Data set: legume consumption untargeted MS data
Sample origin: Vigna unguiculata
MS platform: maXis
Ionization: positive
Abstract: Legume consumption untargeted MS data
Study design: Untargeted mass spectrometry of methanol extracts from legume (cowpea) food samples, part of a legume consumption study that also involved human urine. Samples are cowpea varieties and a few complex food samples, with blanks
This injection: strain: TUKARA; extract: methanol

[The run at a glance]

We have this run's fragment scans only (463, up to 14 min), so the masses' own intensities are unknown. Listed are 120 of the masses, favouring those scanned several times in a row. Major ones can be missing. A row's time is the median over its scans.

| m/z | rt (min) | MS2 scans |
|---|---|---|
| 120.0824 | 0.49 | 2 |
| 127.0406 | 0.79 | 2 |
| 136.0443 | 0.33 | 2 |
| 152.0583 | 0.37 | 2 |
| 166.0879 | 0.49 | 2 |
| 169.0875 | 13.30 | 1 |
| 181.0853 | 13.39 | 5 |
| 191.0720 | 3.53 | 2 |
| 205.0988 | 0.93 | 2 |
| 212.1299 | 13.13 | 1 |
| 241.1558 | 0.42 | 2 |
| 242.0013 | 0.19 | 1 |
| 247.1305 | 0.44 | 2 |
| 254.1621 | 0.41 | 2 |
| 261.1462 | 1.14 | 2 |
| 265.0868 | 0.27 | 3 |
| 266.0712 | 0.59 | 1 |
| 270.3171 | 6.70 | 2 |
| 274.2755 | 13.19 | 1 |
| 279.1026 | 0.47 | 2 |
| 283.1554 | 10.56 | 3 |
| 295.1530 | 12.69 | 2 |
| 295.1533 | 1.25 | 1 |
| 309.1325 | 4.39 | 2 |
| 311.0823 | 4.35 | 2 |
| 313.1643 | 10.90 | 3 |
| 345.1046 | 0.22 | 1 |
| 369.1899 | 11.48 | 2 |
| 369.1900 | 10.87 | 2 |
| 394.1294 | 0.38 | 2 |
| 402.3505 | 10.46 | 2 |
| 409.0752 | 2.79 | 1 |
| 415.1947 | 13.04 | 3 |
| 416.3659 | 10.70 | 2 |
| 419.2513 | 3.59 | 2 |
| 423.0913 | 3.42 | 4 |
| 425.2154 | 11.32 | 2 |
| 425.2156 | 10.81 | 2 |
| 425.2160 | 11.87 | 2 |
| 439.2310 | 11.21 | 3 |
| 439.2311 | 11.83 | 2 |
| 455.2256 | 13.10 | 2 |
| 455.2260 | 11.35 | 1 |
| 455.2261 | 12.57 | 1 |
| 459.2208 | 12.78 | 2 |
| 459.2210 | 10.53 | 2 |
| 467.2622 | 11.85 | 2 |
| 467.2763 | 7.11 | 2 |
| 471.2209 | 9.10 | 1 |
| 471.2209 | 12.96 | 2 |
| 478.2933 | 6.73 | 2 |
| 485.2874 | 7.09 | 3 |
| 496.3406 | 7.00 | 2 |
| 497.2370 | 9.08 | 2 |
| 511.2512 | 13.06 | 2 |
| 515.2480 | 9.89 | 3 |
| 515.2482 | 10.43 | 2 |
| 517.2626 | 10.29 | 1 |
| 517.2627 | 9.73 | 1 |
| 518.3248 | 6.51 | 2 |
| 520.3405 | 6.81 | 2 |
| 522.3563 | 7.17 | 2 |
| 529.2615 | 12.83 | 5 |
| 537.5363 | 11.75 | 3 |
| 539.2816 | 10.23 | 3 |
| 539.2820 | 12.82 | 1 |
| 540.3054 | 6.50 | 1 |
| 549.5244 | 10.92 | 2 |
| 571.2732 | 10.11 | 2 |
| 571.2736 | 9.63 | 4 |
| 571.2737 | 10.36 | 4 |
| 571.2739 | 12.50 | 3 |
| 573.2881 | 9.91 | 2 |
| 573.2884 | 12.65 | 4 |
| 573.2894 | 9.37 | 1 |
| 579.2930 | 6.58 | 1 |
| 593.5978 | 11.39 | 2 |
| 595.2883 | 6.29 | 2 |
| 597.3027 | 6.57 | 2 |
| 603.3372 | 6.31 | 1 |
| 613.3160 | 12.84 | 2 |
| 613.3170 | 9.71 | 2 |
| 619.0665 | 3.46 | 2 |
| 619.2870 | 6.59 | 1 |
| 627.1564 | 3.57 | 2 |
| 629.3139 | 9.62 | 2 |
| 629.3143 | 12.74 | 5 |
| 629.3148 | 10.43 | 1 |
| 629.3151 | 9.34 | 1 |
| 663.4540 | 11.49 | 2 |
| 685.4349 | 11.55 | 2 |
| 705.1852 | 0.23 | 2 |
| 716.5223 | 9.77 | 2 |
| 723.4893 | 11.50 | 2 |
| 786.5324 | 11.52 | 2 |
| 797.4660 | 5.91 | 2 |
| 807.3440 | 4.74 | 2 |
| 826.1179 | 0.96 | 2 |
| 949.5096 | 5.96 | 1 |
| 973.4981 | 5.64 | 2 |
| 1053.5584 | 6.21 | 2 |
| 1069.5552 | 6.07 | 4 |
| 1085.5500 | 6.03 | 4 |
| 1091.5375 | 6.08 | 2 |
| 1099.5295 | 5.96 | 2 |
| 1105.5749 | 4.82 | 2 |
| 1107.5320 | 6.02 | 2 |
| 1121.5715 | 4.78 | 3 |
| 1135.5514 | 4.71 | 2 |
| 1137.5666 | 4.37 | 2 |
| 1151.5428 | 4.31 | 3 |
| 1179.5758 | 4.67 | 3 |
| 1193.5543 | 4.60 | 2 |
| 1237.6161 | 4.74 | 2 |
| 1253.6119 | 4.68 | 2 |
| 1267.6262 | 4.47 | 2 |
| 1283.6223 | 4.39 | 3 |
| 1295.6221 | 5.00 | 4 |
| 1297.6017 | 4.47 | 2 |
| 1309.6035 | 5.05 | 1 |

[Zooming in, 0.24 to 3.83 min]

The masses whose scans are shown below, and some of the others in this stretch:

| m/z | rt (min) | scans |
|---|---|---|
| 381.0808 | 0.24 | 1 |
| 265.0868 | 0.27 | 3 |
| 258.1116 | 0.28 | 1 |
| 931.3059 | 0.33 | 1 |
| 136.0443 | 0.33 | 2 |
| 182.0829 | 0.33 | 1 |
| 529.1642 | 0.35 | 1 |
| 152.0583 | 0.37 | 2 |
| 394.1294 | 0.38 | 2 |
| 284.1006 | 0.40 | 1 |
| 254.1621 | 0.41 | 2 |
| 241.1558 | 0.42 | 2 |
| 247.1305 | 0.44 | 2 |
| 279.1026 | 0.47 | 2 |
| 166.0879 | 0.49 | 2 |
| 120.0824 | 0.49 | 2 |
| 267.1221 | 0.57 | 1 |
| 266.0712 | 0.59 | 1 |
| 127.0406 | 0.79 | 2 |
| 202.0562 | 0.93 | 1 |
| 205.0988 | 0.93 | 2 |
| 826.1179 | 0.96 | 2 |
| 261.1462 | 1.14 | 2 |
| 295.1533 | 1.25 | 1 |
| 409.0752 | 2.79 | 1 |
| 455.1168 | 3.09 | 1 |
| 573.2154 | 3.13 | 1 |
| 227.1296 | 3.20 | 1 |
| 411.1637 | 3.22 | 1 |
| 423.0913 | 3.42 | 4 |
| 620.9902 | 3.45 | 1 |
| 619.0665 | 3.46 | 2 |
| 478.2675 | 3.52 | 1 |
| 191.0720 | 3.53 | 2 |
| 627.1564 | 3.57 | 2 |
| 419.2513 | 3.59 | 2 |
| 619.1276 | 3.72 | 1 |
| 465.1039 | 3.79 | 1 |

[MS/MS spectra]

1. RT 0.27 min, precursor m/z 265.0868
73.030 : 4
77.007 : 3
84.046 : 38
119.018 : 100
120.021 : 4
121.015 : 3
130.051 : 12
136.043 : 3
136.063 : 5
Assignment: Likely Glutamyl-S-methylcysteine, CSCC(NC(=O)CCC(N)C(=O)O)C(=O)O (C9H16N2O5S, [M+H]+). Likely class: Carboxylic acids and derivatives.
Structure candidates for C9H16N2O5S [M+H]+, most likely first: Glutamyl-S-methylcysteine, CSCC(NC(=O)CCC(N)C(=O)O)C(=O)O (71%); none of these (29%)

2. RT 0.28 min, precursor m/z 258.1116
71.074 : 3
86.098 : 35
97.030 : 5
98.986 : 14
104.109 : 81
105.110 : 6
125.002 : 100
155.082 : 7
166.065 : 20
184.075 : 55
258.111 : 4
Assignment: Losses: C3H6O2 (methyl acetate or propionic acid) to 184.075. Characteristic ions: 184.075 phosphocholine head group, 104.109 choline. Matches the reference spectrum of Glycero-3-phosphocholine. Formula C8H20NO6P, ion [M+H]+, structure C(O)(CO)COP(=O)([O-])OCC[N+](C)(C)C. Alternative with the same formula: LPE O-3:0 (CCCOCC(O)COP(=O)(O)OCCN). Compound class: Lipids and lipid-like molecules / Glycerophospholipids.

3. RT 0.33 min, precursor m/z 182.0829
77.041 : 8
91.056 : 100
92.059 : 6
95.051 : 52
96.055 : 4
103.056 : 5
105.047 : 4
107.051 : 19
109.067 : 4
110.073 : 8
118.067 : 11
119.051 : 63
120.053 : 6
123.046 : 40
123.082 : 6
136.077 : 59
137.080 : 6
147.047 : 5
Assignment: Neutral losses: CH2O2 (formic acid (or H2O + CO)) to 136.077, C2H5NO2 (glycine) to 107.051. Characteristic ions: 136.077 tyrosine immonium, 107.051 hydroxybenzyl, 91.056 benzyl/tropylium. Tyrosine, C9H11NO3, [M+H]+, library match (level 2). SMILES NC(Cc1ccc(O)cc1)C(=O)O. Compound class: Carboxylic acids and derivatives.

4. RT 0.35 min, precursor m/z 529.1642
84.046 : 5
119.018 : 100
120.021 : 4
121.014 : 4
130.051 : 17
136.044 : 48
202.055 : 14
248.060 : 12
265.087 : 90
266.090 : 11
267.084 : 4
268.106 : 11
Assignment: Comes out with scan 1, and together they fit one molecule, C9H16N2O5S, as [M+H]+ there and [2M+H]+ here. That would make the ion C18H33N4O10S2+.

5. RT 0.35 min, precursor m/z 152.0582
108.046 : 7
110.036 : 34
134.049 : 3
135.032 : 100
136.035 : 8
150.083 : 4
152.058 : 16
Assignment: Peaks explained: 135.032 C5H3N4O+, 110.036 C4H4N3O+. Composition C5H6N5O+; not identified further.

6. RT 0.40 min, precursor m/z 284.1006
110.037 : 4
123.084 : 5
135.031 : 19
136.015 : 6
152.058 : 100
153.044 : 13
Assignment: C10H14N5O5+; most likely C10H13N5O5 as [M+H]+. No structure assigned. Likely class: Purine nucleosides.
Structure candidates for C10H13N5O5 [M+H]+, most likely first: Guanosine, Nc1nc2c(ncn2C2OC(CO)C(O)C2O)c(=O)[nH]1 (42%); none of these (58%)

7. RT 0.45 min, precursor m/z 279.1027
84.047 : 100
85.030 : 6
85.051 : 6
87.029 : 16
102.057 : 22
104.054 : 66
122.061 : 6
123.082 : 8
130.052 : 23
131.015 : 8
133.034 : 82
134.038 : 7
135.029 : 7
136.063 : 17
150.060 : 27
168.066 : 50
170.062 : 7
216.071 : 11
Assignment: C10H18N2O5S, [M+H]+: gamma-Glutamylmethionine or an isomer (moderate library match). CSCCC(NC(=O)CCC(N)C(=O)O)C(=O)O. Class: Carboxylic acids and derivatives.

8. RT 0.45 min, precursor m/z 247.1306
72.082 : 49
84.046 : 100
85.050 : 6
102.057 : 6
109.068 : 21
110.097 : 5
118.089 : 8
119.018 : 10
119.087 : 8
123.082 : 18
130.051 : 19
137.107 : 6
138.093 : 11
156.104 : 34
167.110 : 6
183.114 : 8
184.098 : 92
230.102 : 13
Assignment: Tentatively gamma-glutamylvaline, CC(C)C(NC(=O)CCC(N)C(=O)O)C(=O)O (C10H18N2O5, [M+H]+). Likely class: Carboxylic acids and derivatives.
Structure candidates for C10H18N2O5 [M+H]+, most likely first: gamma-glutamylvaline, CC(C)C(NC(=O)CCC(N)C(=O)O)C(=O)O (54%); 2-amino-5-[[(1S)-1-carboxybutyl]amino]-5-oxopentanoic acid, CCCC(NC(=O)CCC(N)C(=O)O)C(=O)O (4%); H-glu-val-oh, CC(C)C(NC(=O)C(N)CCC(=O)O)C(=O)O (3%); none of these (39%)

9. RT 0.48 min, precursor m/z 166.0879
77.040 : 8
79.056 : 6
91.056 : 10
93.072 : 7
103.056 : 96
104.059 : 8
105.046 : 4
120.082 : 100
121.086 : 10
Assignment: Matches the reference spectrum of Phenylalanine. Formula C9H11NO2, ion [M+H]+, structure NC(Cc1ccccc1)C(=O)O. Belongs to Organic acids and derivatives / Carboxylic acids and derivatives.

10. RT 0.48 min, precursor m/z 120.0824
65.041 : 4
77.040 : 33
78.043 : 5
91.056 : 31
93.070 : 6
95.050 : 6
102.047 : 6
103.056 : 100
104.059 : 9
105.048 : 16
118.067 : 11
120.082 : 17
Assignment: Fragment formulas: 103.056 C8H7+, 91.056 C7H7+, 77.040 C6H5+. Composition C8H10N+; not identified further.

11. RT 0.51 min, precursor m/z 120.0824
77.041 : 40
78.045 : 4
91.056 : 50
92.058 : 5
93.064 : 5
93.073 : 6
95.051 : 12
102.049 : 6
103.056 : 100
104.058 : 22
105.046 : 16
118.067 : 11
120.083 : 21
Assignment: Assigned ions: 103.056 C8H7+, 91.056 C7H7+, 77.041 C6H5+. Composition C8H10N+; not identified further. May be an in-source fragment.

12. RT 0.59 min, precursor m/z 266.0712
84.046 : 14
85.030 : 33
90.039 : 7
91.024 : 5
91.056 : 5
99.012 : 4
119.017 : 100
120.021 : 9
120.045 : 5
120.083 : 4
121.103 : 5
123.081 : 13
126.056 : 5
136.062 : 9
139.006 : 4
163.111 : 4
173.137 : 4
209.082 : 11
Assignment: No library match. Tentative formulas, best first: C9H16NO6S+ 0.59. The first would be C9H15NO6S as [M+H]+. Low-mass fragments fit 121.103 C9H13+, 84.046 C4H6NO+.

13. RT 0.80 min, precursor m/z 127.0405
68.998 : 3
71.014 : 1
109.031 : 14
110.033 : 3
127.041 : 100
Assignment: Composition C6H7O3+; not identified further.

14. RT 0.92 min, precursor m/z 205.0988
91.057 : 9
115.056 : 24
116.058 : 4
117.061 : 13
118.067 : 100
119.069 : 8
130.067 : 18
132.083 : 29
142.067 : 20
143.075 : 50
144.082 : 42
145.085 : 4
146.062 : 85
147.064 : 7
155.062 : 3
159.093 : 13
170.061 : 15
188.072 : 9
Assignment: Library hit: Tryptophan; C11H12N2O2; [M+H]+; NC(Cc1c[nH]c2ccccc12)C(=O)O. (Indoles and derivatives)

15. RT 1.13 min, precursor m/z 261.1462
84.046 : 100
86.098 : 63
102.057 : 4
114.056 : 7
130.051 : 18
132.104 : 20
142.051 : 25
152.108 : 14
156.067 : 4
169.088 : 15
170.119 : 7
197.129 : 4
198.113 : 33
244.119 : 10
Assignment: Formula C11H20N2O5, ion [M+H]+. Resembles gamma-Glutamylleucine (C(N)(CCC(O)=NC(CC(C)C)C(=O)O)C(=O)O) but not peak for peak; possibly an isomer. Belongs to Carboxylic acids and derivatives.

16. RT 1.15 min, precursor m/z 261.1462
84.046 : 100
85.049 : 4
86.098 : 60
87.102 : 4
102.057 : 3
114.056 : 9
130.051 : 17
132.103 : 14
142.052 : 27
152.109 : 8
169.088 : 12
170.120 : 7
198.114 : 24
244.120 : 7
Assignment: Tentative: gamma-Glutamylleucine (C11H20N2O5, [M+H]+), CC(C)CC(N=C(O)CCC(N)C(=O)O)C(=O)O, or a close isomer. Compound class: Carboxylic acids and derivatives.

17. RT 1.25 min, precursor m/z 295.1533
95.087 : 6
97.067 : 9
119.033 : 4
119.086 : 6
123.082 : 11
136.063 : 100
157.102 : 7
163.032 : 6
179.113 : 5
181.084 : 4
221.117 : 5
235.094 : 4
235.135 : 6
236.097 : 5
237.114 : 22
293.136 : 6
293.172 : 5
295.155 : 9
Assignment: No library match. Tentative formulas, best first: C12H27N2O2S2+ 0.10.

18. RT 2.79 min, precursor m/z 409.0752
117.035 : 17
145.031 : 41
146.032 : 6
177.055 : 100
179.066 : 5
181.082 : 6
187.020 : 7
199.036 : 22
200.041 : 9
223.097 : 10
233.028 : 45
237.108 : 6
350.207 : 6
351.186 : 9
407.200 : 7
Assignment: Likely O-Feruloylgalactaric acid, COc1cc(C=CC(=O)OC(C(=O)O)C(O)C(O)C(O)C(=O)O)ccc1O (C16H18O11, [M+Na]+). Likely class: Organooxygen compounds.
Structure candidates for C16H18O11 [M+Na]+, most likely first: O-Feruloylgalactaric acid, COc1cc(C=CC(=O)OC(C(=O)O)C(O)C(O)C(O)C(=O)O)ccc1O (83%); none of these (17%)

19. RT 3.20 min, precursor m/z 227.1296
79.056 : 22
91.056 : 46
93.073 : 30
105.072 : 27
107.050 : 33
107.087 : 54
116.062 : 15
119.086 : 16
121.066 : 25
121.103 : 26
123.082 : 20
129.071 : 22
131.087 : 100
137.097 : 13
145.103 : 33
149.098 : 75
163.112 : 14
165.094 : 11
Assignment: 12-hydroxyjasmonic acid, C12H18O4, [M+H]+, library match (level 2). SMILES O=C(O)CC1CCC(=O)C1CC=CCCO. Class: Lipids and lipid-like molecules / Fatty Acyls.

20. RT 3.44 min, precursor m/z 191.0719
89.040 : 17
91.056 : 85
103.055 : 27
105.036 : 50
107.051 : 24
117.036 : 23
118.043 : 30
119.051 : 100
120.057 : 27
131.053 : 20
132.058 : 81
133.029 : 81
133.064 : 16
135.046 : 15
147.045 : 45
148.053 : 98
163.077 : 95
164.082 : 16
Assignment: Assigned product ions: 163.077 C10H11O2+, 147.045 C9H7O2+, 133.029 C8H5O2+, 119.051 C8H7O+, 105.036 C7H5O+, 91.056 C7H7+. Composition C11H11O3+; not identified further. Likely class: Cinnamic acids and derivatives.

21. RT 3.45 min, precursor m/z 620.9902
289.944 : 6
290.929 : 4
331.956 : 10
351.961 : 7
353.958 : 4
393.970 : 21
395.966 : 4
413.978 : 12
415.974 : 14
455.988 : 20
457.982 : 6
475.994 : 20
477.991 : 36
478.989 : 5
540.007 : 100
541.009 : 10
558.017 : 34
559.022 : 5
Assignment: Reads as inorganic or metal-containing ion.

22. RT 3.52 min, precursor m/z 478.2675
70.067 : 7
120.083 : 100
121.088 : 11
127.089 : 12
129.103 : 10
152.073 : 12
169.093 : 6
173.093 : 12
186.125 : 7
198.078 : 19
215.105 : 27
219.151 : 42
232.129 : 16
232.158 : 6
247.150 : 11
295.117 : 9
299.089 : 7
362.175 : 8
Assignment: C23H36N5O6+; most likely C23H35N5O6 as [M+H]+. No structure assigned. Likely class: Polypeptides.
Structure candidates for C23H35N5O6 [M+H]+, most likely first: CC(C)C(NC(=O)C(CC(N)=O)NC(=O)C(NC(=O)C(N)Cc1ccccc1)C(C)C)C(=O)O (in silico) (8%); CC(C)C(N)C(=O)NC(Cc1ccccc1)C(=O)NC(CC(N)=O)C(=O)NC(C(=O)O)C(C)C (in silico) (3%); none of these (89%)

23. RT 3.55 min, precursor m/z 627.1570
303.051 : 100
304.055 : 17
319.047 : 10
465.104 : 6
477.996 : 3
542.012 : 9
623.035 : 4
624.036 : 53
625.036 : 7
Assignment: Peaks explained: 465.104 C21H21O12+, 319.047 C15H11O8+, 303.051 C15H11O7+. Composition C27H31O17+; not identified further. Likely class: Flavonoids.
Structure candidates, most likely first: Delphinidin 3,5-diglucoside, OCC1OC(Oc2cc3c(OC4OC(CO)C(O)C(O)C4O)cc(O)cc3[o+]c2-c2cc(O)c(O)c(O)c2)C(O)C(O)C1O as [M]+ (18%); q-Gal-glu, O=c1c(OC2OC(CO)C(O)C(O)C2O)c(-c2ccc(O)c(O)c2)oc2cc(OC3OC(CO)C(O)C(O)C3O)cc(O)c12 as [M+H]+ (8%); none of these (74%)

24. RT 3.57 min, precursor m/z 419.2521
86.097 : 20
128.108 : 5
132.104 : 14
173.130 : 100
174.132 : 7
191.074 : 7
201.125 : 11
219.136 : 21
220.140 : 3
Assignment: C18H35N4O7+; most likely C18H34N4O7 as [M+H]+. No structure assigned. Likely class: Polypeptides.
Structure candidates for C18H34N4O7 [M+H]+, most likely first: CC(C)CC(NC(=O)C(CO)NC(=O)C(CC(C)C)NC(=O)C(N)CO)C(=O)O (in silico) (4%); CCC(C)C(NC(=O)C(N)CO)C(=O)NC(CO)C(=O)NC(CC(C)C)C(=O)O (in silico) (3%); CCC(C)C(NC(=O)C(CO)NC(=O)C(NC(=O)C(N)CO)C(C)CC)C(=O)O (in silico) (3%); none of these (90%)

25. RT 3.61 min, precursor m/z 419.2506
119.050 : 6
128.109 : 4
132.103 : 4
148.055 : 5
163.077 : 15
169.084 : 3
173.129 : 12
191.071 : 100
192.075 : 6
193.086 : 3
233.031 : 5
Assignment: C18H35N4O7+; most likely C18H34N4O7 as [M+H]+. No structure assigned. Likely class: Polypeptides. This scan alone may not settle the call.

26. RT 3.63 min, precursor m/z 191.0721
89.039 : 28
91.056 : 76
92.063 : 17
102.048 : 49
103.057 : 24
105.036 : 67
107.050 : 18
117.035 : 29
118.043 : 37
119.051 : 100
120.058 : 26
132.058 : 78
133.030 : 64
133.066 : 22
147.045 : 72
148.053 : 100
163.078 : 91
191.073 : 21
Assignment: Composition C11H11O3+; not identified further.

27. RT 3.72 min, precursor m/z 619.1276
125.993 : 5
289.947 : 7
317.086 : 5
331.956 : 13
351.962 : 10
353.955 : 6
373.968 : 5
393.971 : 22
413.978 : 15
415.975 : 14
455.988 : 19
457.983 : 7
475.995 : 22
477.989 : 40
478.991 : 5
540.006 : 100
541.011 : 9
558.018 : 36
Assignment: Reads as inorganic or metal-containing ion.

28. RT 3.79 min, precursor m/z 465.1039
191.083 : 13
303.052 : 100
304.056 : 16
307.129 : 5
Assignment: Composition C21H21O12+; not identified further. Likely class: Flavonoids.

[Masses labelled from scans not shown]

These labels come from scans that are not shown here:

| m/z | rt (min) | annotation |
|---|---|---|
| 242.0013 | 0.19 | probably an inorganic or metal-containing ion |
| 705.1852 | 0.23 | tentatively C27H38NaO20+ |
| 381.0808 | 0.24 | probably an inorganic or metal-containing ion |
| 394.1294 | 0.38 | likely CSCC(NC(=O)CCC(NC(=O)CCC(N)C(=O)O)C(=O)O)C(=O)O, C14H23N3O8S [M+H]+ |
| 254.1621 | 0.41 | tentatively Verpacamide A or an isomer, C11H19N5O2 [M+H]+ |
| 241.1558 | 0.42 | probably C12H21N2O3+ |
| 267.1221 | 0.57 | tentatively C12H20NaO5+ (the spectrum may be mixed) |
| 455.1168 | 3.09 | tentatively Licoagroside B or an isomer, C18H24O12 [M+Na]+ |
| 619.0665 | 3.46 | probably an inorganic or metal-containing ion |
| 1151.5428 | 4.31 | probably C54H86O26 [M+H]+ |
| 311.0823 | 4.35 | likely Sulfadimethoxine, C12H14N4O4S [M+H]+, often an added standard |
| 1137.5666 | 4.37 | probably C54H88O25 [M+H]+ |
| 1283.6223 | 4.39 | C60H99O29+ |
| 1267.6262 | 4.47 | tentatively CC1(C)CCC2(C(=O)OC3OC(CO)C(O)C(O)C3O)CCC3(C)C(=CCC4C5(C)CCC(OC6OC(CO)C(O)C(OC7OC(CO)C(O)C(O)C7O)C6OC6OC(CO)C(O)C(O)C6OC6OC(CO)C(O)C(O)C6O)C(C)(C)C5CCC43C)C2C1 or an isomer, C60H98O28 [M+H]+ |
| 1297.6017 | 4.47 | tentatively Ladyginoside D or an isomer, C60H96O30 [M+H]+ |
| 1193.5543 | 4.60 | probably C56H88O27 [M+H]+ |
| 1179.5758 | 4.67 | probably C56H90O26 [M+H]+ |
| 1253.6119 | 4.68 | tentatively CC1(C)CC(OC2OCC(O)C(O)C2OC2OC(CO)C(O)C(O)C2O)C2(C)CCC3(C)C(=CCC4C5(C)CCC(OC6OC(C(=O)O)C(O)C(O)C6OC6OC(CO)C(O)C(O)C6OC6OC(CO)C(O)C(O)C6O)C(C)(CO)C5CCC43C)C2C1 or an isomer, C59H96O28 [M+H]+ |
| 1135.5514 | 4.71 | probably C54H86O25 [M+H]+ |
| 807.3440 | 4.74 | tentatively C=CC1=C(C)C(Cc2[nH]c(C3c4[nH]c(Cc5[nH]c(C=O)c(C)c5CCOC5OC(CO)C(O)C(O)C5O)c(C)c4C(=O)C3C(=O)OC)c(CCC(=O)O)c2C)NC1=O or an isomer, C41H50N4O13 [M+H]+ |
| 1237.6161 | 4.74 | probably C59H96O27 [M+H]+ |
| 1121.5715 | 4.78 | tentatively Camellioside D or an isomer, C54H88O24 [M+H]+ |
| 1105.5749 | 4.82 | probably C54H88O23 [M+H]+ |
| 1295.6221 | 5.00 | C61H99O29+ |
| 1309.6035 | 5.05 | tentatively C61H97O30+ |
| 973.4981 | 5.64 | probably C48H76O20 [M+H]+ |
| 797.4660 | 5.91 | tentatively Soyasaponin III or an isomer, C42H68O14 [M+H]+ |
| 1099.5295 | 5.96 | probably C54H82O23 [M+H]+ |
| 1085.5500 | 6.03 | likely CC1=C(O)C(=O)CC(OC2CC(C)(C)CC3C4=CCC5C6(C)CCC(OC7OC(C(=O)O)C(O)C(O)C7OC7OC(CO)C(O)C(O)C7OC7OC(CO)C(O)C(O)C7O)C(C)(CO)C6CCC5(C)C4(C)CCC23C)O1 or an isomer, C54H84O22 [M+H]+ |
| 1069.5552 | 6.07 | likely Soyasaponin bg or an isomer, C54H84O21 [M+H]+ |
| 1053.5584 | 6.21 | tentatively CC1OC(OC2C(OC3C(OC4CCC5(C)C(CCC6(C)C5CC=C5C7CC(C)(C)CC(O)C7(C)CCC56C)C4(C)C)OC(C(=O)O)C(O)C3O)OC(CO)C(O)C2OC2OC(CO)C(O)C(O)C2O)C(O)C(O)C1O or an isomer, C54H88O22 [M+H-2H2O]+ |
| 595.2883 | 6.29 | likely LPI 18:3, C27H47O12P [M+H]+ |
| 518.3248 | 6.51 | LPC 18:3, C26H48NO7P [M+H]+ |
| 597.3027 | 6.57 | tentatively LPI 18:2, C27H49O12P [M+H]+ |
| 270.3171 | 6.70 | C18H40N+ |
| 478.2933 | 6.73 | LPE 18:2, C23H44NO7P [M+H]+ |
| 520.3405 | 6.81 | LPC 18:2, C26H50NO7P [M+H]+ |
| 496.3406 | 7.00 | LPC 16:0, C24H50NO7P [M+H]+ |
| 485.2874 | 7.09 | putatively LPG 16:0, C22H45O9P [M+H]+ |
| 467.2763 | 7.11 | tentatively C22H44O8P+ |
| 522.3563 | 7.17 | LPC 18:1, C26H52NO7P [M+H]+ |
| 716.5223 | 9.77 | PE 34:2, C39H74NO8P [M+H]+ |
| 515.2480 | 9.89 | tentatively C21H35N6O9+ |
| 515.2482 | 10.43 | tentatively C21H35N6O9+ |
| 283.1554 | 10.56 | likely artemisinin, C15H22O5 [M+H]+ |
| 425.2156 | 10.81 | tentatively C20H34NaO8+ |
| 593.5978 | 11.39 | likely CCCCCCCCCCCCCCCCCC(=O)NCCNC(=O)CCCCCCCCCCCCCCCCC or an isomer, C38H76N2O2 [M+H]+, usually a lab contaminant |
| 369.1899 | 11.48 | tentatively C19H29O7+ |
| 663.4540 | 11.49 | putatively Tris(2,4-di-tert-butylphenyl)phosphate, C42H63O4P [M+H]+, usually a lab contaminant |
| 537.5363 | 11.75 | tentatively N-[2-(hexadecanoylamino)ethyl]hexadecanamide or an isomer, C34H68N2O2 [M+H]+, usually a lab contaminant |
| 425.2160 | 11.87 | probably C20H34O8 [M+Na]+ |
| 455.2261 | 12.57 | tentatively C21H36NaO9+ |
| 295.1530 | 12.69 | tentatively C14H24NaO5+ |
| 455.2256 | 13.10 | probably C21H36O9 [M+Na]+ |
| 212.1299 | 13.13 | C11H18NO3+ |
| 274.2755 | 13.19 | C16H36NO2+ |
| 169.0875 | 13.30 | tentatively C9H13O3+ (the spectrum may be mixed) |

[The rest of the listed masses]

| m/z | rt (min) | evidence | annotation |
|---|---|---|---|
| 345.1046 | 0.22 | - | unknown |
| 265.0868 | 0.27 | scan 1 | likely Glutamyl-S-methylcysteine, C9H16N2O5S [M+H]+ |
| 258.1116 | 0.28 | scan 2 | putatively Glycero-3-phosphocholine or an isomer, C8H20NO6P [M+H]+ |
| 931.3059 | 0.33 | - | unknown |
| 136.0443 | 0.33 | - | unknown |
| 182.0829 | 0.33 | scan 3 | putatively Tyrosine, C9H11NO3 [M+H]+ |
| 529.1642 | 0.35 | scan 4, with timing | probably [2M+H]+ of the molecule that gives 265.0868 (likely Glutamyl-S-methylcysteine) |
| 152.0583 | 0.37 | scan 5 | C5H6N5O+ |
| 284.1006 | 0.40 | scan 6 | probably C10H13N5O5 [M+H]+ |
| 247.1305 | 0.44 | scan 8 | tentatively gamma-glutamylvaline, C10H18N2O5 [M+H]+ |
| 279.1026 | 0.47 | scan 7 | tentatively gamma-Glutamylmethionine or an isomer, C10H18N2O5S [M+H]+ |
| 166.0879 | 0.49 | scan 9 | putatively Phenylalanine, C9H11NO2 [M+H]+ |
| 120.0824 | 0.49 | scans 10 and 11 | C8H10N+ |
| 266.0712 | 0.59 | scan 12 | unknown |
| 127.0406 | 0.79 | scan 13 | C6H7O3+ |
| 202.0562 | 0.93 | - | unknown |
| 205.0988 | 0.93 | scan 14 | putatively Tryptophan, C11H12N2O2 [M+H]+ |
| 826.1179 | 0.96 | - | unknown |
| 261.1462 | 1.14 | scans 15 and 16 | tentatively gamma-Glutamylleucine or an isomer, C11H20N2O5 [M+H]+ |
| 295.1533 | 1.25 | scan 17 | unknown |
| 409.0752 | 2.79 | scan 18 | likely O-Feruloylgalactaric acid, C16H18O11 [M+Na]+ |
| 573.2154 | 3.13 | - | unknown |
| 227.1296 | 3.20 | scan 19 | putatively 12-hydroxyjasmonic acid, C12H18O4 [M+H]+ |
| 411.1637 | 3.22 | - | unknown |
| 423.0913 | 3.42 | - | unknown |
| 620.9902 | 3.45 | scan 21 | probably an inorganic or metal-containing ion |
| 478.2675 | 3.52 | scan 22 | probably C23H35N5O6 [M+H]+ |
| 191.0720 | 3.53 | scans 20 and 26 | C11H11O3+ |
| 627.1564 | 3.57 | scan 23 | C27H31O17+ |
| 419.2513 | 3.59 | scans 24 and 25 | probably C18H34N4O7 [M+H]+ |
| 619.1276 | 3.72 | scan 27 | probably an inorganic or metal-containing ion |
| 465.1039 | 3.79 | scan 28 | C21H21O12+ |
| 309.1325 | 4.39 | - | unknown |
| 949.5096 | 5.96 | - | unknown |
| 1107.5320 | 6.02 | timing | probably [M+Na]+ of the molecule that gives 1085.5500 (C54H84O22) |
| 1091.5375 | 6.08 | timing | probably [M+Na]+ of the molecule that gives 1069.5552 (likely Soyasaponin bg or an isomer) |
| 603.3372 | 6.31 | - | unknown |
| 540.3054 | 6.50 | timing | probably [M+Na]+ of the molecule that gives 518.3248 (LPC 18:3) |
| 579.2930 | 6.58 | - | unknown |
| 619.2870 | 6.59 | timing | probably [M+Na]+ of the molecule that gives 597.3027 (tentatively LPI 18:2) |
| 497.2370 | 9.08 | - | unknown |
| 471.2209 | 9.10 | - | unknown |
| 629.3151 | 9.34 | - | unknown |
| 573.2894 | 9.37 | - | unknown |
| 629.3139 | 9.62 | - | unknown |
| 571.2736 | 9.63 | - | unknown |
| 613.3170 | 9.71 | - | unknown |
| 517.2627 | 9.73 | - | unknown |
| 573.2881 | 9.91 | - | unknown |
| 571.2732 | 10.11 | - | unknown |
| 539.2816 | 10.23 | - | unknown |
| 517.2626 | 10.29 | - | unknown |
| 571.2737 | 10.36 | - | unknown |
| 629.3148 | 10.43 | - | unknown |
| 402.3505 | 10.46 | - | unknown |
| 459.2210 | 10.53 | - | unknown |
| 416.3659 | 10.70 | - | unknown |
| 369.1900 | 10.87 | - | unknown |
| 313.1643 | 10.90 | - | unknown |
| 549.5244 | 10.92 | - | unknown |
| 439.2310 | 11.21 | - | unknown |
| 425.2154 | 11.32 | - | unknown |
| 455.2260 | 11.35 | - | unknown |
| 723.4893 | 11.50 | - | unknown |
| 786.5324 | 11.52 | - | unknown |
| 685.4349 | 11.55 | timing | probably [M+Na]+ of the molecule that gives 663.4540 (putatively Tris(2,4-di-tert-butylphenyl)phosphate), usually a lab contaminant |
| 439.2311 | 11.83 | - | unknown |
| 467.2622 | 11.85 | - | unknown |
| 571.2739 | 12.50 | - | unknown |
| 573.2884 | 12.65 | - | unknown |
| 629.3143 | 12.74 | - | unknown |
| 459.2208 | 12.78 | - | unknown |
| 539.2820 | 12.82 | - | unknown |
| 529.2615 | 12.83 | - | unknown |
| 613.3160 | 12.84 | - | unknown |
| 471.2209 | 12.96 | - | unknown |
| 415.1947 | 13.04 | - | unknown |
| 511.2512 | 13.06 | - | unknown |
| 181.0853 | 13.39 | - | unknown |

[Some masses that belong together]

- At 0.27 min, 2 masses probably come from one molecule, likely Glutamyl-S-methylcysteine (C9H16N2O5S): 265.0868 [M+H]+ and 529.1642 [2M+H]+.
- At 6.03 min, 2 masses probably come from one molecule, likely CC1=C(O)C(=O)CC(OC2CC(C)(C)CC3C4=CCC5C6(C)CCC(OC7OC(C(=O)O)C(O)C(O)C7OC7OC(CO)C(O)C(O)C7OC7OC(CO)C(O)C(O)C7O)C(C)(CO)C6CCC5(C)C4(C)CCC23C)O1 or an isomer (C54H84O22): 1085.5500 [M+H]+ and 1107.5320 [M+Na]+.
- At 6.07 min, 2 masses probably come from one molecule, likely Soyasaponin bg or an isomer (C54H84O21): 1069.5552 [M+H]+ and 1091.5375 [M+Na]+.
- At 6.51 min, 2 masses probably come from one molecule, LPC 18:3 (C26H48NO7P): 518.3248 [M+H]+ and 540.3054 [M+Na]+.
- At 6.57 min, 2 masses probably come from one molecule, tentatively LPI 18:2 (C27H49O12P): 597.3027 [M+H]+ and 619.2870 [M+Na]+.
- At 11.49 min, 2 masses probably come from one molecule, putatively Tris(2,4-di-tert-butylphenyl)phosphate (C42H63O4P), usually a lab contaminant: 663.4540 [M+H]+ and 685.4349 [M+Na]+.